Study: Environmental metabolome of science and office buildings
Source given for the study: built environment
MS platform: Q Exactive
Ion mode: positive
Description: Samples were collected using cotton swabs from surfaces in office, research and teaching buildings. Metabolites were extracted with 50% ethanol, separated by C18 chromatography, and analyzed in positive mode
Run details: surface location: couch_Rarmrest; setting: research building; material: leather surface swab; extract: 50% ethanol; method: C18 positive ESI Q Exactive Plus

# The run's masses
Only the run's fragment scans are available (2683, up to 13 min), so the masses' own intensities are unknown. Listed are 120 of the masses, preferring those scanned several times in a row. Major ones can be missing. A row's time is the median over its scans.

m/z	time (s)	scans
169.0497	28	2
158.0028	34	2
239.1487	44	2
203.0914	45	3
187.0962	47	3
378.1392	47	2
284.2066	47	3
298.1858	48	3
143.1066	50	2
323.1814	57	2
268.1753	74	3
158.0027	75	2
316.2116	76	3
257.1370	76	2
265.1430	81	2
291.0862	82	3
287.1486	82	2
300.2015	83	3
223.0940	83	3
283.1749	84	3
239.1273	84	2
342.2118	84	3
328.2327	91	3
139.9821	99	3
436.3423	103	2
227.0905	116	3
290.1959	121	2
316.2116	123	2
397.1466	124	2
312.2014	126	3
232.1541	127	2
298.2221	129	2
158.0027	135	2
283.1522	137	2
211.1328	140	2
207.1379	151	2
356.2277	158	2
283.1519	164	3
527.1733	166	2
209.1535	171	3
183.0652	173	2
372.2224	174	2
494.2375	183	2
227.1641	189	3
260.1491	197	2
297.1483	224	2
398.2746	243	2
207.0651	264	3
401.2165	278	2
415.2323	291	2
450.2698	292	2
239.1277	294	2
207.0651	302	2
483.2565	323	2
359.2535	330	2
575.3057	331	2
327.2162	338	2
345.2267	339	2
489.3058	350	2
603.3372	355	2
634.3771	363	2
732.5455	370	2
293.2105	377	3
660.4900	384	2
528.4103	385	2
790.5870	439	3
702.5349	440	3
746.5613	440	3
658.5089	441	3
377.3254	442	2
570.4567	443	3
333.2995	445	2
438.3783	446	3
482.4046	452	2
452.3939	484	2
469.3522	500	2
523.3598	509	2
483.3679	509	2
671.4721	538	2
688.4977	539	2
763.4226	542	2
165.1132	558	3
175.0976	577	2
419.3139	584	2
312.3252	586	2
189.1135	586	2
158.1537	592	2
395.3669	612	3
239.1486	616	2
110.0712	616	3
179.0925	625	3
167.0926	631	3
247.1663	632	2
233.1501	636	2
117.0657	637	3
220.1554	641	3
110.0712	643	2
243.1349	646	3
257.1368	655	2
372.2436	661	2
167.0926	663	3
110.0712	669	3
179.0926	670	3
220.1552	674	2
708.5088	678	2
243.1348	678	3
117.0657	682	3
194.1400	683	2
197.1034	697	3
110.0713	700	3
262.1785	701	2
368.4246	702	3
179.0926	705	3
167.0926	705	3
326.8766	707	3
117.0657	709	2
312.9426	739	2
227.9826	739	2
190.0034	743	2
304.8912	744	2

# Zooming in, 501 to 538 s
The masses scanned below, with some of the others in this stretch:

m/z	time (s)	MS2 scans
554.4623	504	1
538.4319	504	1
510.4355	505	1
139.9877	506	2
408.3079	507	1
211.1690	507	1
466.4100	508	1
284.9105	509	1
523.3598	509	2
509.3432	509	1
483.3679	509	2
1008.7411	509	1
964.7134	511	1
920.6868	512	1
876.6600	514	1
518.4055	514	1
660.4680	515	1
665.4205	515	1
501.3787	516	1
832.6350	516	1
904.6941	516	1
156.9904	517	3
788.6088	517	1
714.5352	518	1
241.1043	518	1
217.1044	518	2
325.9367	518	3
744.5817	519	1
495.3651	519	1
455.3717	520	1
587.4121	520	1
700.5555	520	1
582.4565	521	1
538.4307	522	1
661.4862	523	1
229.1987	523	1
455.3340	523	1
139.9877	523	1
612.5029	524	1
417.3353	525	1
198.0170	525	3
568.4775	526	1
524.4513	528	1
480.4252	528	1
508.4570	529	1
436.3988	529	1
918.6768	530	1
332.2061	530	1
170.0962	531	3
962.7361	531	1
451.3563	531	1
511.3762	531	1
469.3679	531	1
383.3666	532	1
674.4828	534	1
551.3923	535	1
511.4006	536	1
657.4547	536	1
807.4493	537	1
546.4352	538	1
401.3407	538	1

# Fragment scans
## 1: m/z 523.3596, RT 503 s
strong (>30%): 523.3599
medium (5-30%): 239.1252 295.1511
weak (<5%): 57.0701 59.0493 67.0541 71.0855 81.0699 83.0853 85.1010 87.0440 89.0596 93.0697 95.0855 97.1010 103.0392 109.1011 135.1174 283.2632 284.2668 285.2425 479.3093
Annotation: Tentative composition C28H52NaO7+.
Annotated peaks: 57.0701 C4H9+; 59.0493 C3H7O+; 67.0541 C5H7+; 71.0855 C5H11+; 81.0699 C6H9+; 83.0853 C6H11+; 85.1010 C6H13+; 87.0440 C4H7O2+; 93.0697 C7H9+; 95.0855 C7H11+; 97.1010 C7H13+; 103.0392 C4H7O3+; 109.1011 C8H13+; 135.1174 C10H15+; 239.1252 C11H20NaO4+; 283.2632 C18H35O2+; 285.2425 C17H33O3+; 295.1511 C14H24NaO5+; 523.3599 C28H52NaO7+ (precursor)

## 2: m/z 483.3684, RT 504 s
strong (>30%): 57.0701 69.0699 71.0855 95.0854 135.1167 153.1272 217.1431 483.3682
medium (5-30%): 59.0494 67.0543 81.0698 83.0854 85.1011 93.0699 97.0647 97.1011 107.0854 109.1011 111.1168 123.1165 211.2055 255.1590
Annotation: Tentative composition C28H51O6+.
Annotated peaks: 57.0701 C4H9+; 59.0494 C3H7O+; 67.0543 C5H7+; 69.0699 C5H9+; 71.0855 C5H11+; 81.0698 C6H9+; 83.0854 C6H11+; 85.1011 C6H13+; 93.0699 C7H9+; 95.0854 C7H11+; 97.0647 C6H9O+; 97.1011 C7H13+; 107.0854 C8H11+; 109.1011 C8H13+; 111.1168 C8H15+; 123.1165 C9H15+; 135.1167 C10H15+; 153.1272 C10H17O+; 211.2055 C14H27O+; 217.1431 C11H21O4+; 255.1590 C14H23O4+; 483.3682 C28H51O6+ (precursor)

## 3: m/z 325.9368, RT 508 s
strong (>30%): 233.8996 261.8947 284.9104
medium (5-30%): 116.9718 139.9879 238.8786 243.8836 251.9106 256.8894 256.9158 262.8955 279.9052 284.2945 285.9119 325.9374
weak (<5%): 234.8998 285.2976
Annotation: Likely inorganic or metal-containing ion.

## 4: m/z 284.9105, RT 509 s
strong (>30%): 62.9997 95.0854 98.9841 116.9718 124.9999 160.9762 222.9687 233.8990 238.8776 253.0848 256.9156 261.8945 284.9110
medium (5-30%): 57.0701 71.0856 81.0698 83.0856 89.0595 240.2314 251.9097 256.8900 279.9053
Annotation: Likely inorganic or metal-containing ion. This scan alone may not settle the call.

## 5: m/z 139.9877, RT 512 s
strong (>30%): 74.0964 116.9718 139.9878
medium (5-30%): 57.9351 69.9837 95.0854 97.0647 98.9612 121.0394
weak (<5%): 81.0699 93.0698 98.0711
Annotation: Likely inorganic or metal-containing ion. This scan alone may not settle the call.

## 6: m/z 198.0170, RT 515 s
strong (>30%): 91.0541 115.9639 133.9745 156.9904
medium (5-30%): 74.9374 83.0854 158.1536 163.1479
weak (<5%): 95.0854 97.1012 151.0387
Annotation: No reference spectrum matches. No formula scored well.

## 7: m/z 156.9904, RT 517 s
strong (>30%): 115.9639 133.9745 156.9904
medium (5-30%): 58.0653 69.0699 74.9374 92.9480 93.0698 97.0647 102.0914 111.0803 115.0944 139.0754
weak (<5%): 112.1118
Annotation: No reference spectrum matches. No formula scored well.

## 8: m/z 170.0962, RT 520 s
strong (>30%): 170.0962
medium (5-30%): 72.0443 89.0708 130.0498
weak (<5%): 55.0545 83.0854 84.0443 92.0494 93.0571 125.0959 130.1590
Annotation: Composition C12H12N+; not identified further.

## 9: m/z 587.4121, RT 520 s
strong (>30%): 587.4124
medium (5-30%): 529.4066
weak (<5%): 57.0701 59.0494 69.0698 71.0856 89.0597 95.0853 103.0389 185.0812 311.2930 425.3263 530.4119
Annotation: [M+Na]+ of C30H60O9; a weak lead is CCCCCCCCCCCCCCCCOCCOCCOCCOCCOCCOCCOCC(=O)O or something close to it. Another ion of the same compound would help confirm this.
Annotated peaks: 57.0701 C4H9+; 59.0494 C3H7O+; 69.0698 C5H9+; 71.0856 C5H11+; 89.0597 C4H9O2+; 95.0853 C7H11+; 103.0389 C4H7O3+; 185.0812 C9H13O4+; 311.2930 C20H39O2+; 529.4066 C28H58NaO7+; 587.4124 C30H60NaO9+ (precursor)

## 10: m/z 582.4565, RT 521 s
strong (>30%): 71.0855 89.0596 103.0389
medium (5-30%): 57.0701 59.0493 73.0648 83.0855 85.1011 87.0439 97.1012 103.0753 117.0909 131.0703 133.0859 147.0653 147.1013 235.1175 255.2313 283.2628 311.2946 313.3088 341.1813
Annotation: Elutes with scan 9, and together they fit one molecule, C30H60O9, as [M+Na]+ there and [M+NH4]+ here. [M+NH4]+ of C30H60O9; a weak lead is CCCCCCCCCCCCCCCCOCCOCCOCCOCCOCCOCCOCC(=O)O or something close to it. Likely class: Carboxylic acids and derivatives.
Annotated peaks: 57.0701 C4H9+; 59.0493 C3H7O+; 71.0855 C5H11+; 73.0648 C4H9O+; 83.0855 C6H11+; 85.1011 C6H13+; 87.0439 C4H7O2+; 89.0596 C4H9O2+; 97.1012 C7H13+; 103.0389 C4H7O3+; 103.0753 C5H11O2+; 117.0909 C6H13O2+; 131.0703 C6H11O3+; 133.0859 C6H13O3+; 147.0653 C6H11O4+; 147.1013 C7H15O3+; 235.1175 C10H19O6+; 255.2313 C16H31O2+; 283.2628 C18H35O2+; 311.2946 C20H39O2+; 313.3088 C20H41O2+; 341.1813 C14H29O9+

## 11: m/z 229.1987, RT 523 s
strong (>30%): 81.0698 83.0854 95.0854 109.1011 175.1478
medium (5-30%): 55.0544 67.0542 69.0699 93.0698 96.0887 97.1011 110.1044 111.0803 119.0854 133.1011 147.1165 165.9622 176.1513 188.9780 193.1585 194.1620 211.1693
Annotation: Composition C13H26NO2+; not identified further. What was isolated is the M+1 isotope of that ion.

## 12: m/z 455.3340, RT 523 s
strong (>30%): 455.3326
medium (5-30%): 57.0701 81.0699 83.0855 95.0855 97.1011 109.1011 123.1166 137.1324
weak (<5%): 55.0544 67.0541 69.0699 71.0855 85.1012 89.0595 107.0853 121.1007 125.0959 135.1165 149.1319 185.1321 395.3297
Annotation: Tentative composition C24H48NaO6+. Another ion of the same compound would help confirm this.
Annotated peaks: 55.0544 C4H7+; 57.0701 C4H9+; 67.0541 C5H7+; 69.0699 C5H9+; 71.0855 C5H11+; 81.0699 C6H9+; 83.0855 C6H11+; 85.1012 C6H13+; 95.0855 C7H11+; 97.1011 C7H13+; 107.0853 C8H11+; 109.1011 C8H13+; 121.1007 C9H13+; 123.1166 C9H15+; 125.0959 C8H13O+; 135.1165 C10H15+; 137.1324 C10H17+; 149.1319 C11H17+; 185.1321 C14H17+; 455.3326 C24H48NaO6+ (precursor)

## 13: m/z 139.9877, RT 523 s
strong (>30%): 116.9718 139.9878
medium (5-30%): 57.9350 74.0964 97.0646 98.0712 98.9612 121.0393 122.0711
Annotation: Likely inorganic or metal-containing ion. This scan alone may not settle the call.

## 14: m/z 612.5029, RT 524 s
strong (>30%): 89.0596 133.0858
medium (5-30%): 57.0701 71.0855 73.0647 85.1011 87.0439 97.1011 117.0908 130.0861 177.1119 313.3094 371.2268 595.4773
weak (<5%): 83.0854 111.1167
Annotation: [M+NH4]+ of C32H66O9; a weak lead is CCCCCCCCCCCCCCCCOCCOCCOCCOCCOCCOCCOCCOCCO or something close to it. Likely class: Organooxygen compounds.
Annotated peaks: 57.0701 C4H9+; 71.0855 C5H11+; 73.0647 C4H9O+; 83.0854 C6H11+; 85.1011 C6H13+; 87.0439 C4H7O2+; 97.1011 C7H13+; 111.1167 C8H15+; 117.0908 C6H13O2+; 313.3094 C20H41O2+; 371.2268 C16H35O9+; 595.4773 C32H67O9+

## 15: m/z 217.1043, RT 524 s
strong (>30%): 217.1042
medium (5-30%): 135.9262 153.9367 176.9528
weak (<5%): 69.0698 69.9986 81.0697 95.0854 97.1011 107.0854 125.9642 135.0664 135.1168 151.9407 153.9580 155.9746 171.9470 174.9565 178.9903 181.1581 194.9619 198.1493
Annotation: Tentative composition C8H18NaO5+. This scan alone may not settle the call.

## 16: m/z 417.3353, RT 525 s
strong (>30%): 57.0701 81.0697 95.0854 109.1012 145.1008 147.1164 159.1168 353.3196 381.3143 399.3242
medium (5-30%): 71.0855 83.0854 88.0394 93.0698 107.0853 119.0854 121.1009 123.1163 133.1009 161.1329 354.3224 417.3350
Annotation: Likely formula C27H44O3 ([M+H]+, ion C27H45O3+). Likely class: Steroids and steroid derivatives.
Annotated peaks: 57.0701 C4H9+; 71.0855 C5H11+; 81.0697 C6H9+; 83.0854 C6H11+; 93.0698 C7H9+; 95.0854 C7H11+; 107.0853 C8H11+; 109.1012 C8H13+; 119.0854 C9H11+; 121.1009 C9H13+; 123.1163 C9H15+; 133.1009 C10H13+; 145.1008 C11H13+; 147.1164 C11H15+; 159.1168 C12H15+; 161.1329 C12H17+; 353.3196 C26H41+; 381.3143 C27H41O+; 399.3242 C27H43O2+; 417.3350 C27H45O3+ (precursor)

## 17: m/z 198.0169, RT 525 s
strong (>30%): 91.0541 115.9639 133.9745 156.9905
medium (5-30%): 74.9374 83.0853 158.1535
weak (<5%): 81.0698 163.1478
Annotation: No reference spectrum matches. No formula scored well.

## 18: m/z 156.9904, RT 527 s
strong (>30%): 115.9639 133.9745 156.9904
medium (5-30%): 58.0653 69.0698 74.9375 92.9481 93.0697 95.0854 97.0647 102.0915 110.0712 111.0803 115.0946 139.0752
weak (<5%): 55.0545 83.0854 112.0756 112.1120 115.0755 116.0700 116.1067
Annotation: Likely inorganic or metal-containing ion. This scan alone may not settle the call.

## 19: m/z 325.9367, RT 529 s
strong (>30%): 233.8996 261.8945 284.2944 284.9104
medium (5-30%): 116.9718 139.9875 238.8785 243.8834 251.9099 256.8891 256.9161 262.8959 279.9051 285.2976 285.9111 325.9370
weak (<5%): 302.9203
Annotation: Likely inorganic or metal-containing ion.

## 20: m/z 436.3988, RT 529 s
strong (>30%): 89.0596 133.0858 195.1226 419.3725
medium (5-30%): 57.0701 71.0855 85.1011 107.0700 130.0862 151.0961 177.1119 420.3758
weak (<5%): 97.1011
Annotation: Likely 2-[2-[2-(2-hexadecoxyethoxy)ethoxy]ethoxy]ethanol, CCCCCCCCCCCCCCCCOCCOCCOCCOCCO or a close isomer (C24H50O5, [M+NH4]+). Likely class: Organooxygen compounds.
Annotated peaks: 57.0701 C4H9+; 71.0855 C5H11+; 85.1011 C6H13+; 97.1011 C7H13+; 107.0700 C4H11O3+; 151.0961 C6H15O4+; 195.1226 C8H19O5+; 419.3725 C24H51O5+

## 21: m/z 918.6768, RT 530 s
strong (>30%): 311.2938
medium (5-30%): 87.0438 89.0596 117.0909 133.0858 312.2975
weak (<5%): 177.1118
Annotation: Likely CCCCCCCCCCCCCCCCCC(=O)OCCOCCOCCOCCOCCOCCOCCOCCOCCOCCOCCOCCOCCOCCO or a close isomer (C46H92O16, [M+NH4]+).
Annotated peaks: 87.0438 C4H7O2+; 89.0596 C4H9O2+; 117.0909 C6H13O2+; 133.0858 C6H13O3+; 177.1118 C8H17O4+; 311.2938 C20H39O2+

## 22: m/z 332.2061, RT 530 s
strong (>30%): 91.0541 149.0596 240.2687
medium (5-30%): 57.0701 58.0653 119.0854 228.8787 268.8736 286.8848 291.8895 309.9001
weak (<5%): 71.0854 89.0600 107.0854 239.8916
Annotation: Tentative composition C16H30NO6+. This spectrum alone may not be enough to confirm it.
Annotated peaks: 57.0701 C4H9+; 58.0653 C3H8N+; 71.0854 C5H11+; 89.0600 C4H9O2+; 91.0541 C7H7+; 107.0854 C8H11+; 119.0854 C9H11+; 149.0596 C9H9O2+

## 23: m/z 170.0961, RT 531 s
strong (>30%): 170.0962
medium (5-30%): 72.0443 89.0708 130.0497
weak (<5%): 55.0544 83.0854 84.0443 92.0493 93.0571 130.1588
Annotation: Composition C12H12N+; not identified further. Possibly formed in the source.

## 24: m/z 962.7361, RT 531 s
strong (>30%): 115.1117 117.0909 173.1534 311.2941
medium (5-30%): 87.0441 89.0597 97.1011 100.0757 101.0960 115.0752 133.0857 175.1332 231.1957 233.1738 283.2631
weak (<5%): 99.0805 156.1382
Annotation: Tentative composition C49H104NO16+.
Possible structures for C49H100O16 [M+NH4]+ (probability): CCCCOCC(C)OCC(C)OCC(C)OCC(C)OCC(C)OCC(C)OCC(C)OCC(C)OCC(C)OCC(C)OCC(C)OCC(C)OCC(C)OCC(C)OCC(C)O (in silico): 13%; not listed: 87%
Annotated peaks: 87.0441 C4H7O2+; 89.0597 C4H9O2+; 97.1011 C7H13+; 99.0805 C6H11O+; 101.0960 C6H13O+; 115.0752 C6H11O2+; 115.1117 C7H15O+; 117.0909 C6H13O2+; 133.0857 C6H13O3+; 156.1382 C9H18NO+; 173.1534 C10H21O2+; 175.1332 C9H19O3+; 231.1957 C13H27O3+; 233.1738 C12H25O4+; 283.2631 C18H35O2+; 311.2941 C20H39O2+

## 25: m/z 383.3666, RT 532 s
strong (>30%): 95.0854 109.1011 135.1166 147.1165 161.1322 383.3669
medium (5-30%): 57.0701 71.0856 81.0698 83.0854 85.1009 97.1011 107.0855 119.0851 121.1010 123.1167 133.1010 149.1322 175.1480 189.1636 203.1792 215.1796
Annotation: Composition C28H47+; not identified further. Likely class: Steroids and steroid derivatives.
Possible structures (probability): Campesterol, CC(C)C(C)CCC(C)C1CCC2C3CC=C4CC(O)CCC4(C)C3CCC12C as [M+H-H2O]+: 26%; 6alpha-hydroxycampestanol, CC(C)C(C)CCC(C)C1CCC2C3CC(O)C4CC(O)CCC4(C)C3CCC12C as [M+H-2H2O]+: 4%; not listed: 70%
Annotated peaks: 57.0701 C4H9+; 71.0856 C5H11+; 81.0698 C6H9+; 83.0854 C6H11+; 85.1009 C6H13+; 95.0854 C7H11+; 97.1011 C7H13+; 107.0855 C8H11+; 109.1011 C8H13+; 119.0851 C9H11+; 121.1010 C9H13+; 123.1167 C9H15+; 133.1010 C10H13+; 135.1166 C10H15+; 147.1165 C11H15+; 149.1322 C11H17+; 161.1322 C12H17+; 175.1480 C13H19+; 189.1636 C14H21+; 203.1792 C15H23+; 215.1796 C16H23+; 383.3669 C28H47+ (precursor)

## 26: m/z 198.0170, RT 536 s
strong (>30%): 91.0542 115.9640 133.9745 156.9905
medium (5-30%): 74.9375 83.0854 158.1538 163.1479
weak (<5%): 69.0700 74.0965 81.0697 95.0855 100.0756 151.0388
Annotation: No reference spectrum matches. No formula scored well.

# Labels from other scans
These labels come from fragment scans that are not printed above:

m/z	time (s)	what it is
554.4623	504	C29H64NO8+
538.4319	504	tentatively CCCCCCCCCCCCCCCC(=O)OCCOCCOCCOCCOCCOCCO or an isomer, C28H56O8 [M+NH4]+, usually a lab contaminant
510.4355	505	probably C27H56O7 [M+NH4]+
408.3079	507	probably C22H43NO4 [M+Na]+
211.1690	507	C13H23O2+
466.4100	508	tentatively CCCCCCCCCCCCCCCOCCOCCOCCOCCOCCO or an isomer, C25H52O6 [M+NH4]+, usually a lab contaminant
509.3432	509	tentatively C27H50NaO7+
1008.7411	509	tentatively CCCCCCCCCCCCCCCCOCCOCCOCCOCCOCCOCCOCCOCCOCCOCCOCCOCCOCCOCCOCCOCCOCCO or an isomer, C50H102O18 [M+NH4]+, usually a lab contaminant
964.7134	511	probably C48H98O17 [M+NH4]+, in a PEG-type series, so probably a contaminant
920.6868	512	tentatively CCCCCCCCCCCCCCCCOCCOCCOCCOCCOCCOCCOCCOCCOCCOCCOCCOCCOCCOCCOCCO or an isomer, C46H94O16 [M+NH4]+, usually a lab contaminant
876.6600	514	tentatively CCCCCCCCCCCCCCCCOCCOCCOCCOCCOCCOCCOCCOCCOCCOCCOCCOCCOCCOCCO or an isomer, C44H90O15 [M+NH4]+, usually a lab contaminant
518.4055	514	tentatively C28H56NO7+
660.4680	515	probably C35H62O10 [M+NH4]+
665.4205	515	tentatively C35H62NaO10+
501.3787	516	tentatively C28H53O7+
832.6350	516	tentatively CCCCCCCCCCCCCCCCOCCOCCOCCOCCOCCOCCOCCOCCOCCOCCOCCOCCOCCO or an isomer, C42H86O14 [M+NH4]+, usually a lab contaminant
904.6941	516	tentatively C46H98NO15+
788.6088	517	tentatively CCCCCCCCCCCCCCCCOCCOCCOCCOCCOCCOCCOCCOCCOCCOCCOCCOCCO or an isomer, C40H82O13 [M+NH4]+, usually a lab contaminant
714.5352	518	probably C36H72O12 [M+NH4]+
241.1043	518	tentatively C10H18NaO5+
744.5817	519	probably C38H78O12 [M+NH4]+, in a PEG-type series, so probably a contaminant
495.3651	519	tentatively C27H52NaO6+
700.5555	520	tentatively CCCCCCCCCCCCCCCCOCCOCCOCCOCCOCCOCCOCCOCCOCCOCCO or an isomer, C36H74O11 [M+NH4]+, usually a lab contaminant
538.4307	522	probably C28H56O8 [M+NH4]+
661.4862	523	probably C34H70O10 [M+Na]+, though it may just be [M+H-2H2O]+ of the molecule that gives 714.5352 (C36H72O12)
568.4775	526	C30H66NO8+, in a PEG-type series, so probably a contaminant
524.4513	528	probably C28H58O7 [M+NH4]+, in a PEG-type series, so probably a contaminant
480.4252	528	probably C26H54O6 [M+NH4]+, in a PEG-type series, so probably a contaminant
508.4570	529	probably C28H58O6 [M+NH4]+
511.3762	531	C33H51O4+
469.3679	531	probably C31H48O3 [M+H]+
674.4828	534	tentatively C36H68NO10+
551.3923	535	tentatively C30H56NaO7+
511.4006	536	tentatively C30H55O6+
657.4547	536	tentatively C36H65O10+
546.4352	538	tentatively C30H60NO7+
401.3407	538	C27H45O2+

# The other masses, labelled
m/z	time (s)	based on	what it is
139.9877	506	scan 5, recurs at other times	probably an inorganic or metal-containing ion (perhaps background, or a peak's tail)
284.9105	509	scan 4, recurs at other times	probably an inorganic or metal-containing ion (perhaps background, or a peak's tail)
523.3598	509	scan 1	tentatively C28H52NaO7+
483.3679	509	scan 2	tentatively C28H51O6+
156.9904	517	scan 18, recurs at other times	probably an inorganic or metal-containing ion (perhaps background, or a peak's tail)
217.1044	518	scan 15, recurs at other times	tentatively C8H18NaO5+ (perhaps background, or a peak's tail)
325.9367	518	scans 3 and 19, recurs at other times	probably an inorganic or metal-containing ion (perhaps background, or a peak's tail)
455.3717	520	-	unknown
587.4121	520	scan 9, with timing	probably [M+Na]+ of the molecule that gives 582.4565 (tentatively CCCCCCCCCCCCCCCCOCCOCCOCCOCCOCCOCCOCC(=O)O or an isomer), usually a lab contaminant
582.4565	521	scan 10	tentatively CCCCCCCCCCCCCCCCOCCOCCOCCOCCOCCOCCOCC(=O)O or an isomer, C30H60O9 [M+NH4]+, usually a lab contaminant
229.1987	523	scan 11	perhaps an isotope peak of C13H26NO2+
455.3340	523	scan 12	tentatively C24H48NaO6+
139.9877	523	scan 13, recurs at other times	probably an inorganic or metal-containing ion (perhaps background, or a peak's tail)
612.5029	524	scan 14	tentatively CCCCCCCCCCCCCCCCOCCOCCOCCOCCOCCOCCOCCOCCO or an isomer, C32H66O9 [M+NH4]+, usually a lab contaminant
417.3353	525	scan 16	probably C27H44O3 [M+H]+
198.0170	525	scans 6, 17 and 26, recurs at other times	unknown (perhaps background, or a peak's tail)
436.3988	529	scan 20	likely 2-[2-[2-(2-hexadecoxyethoxy)ethoxy]ethoxy]ethanol or an isomer, C24H50O5 [M+NH4]+, usually a lab contaminant
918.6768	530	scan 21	likely CCCCCCCCCCCCCCCCCC(=O)OCCOCCOCCOCCOCCOCCOCCOCCOCCOCCOCCOCCOCCOCCO or an isomer, C46H92O16 [M+NH4]+, usually a lab contaminant
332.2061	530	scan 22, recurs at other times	tentatively C16H30NO6+ (perhaps background, or a peak's tail)
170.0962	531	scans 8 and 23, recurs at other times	probably C12H12N+ (perhaps background, or a peak's tail)
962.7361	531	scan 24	tentatively C49H104NO16+
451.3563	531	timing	probably [M+H-H2O]+ of the molecule that gives 469.3679 (C31H48O3)
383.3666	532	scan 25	C28H47+
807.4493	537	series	likely a PEG-type polymer or detergent, one of a series 44.026 Da apart in neutral mass

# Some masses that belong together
- At 521 s, 2 masses probably come from one molecule, tentatively CCCCCCCCCCCCCCCCOCCOCCOCCOCCOCCOCCOCC(=O)O or an isomer (C30H60O9), usually a lab contaminant: 582.4565 [M+NH4]+ and 587.4121 [M+Na]+.
- At 531 s, 2 masses probably come from one molecule, C31H48O3: 469.3679 [M+H]+ and 451.3563 [M+H-H2O]+.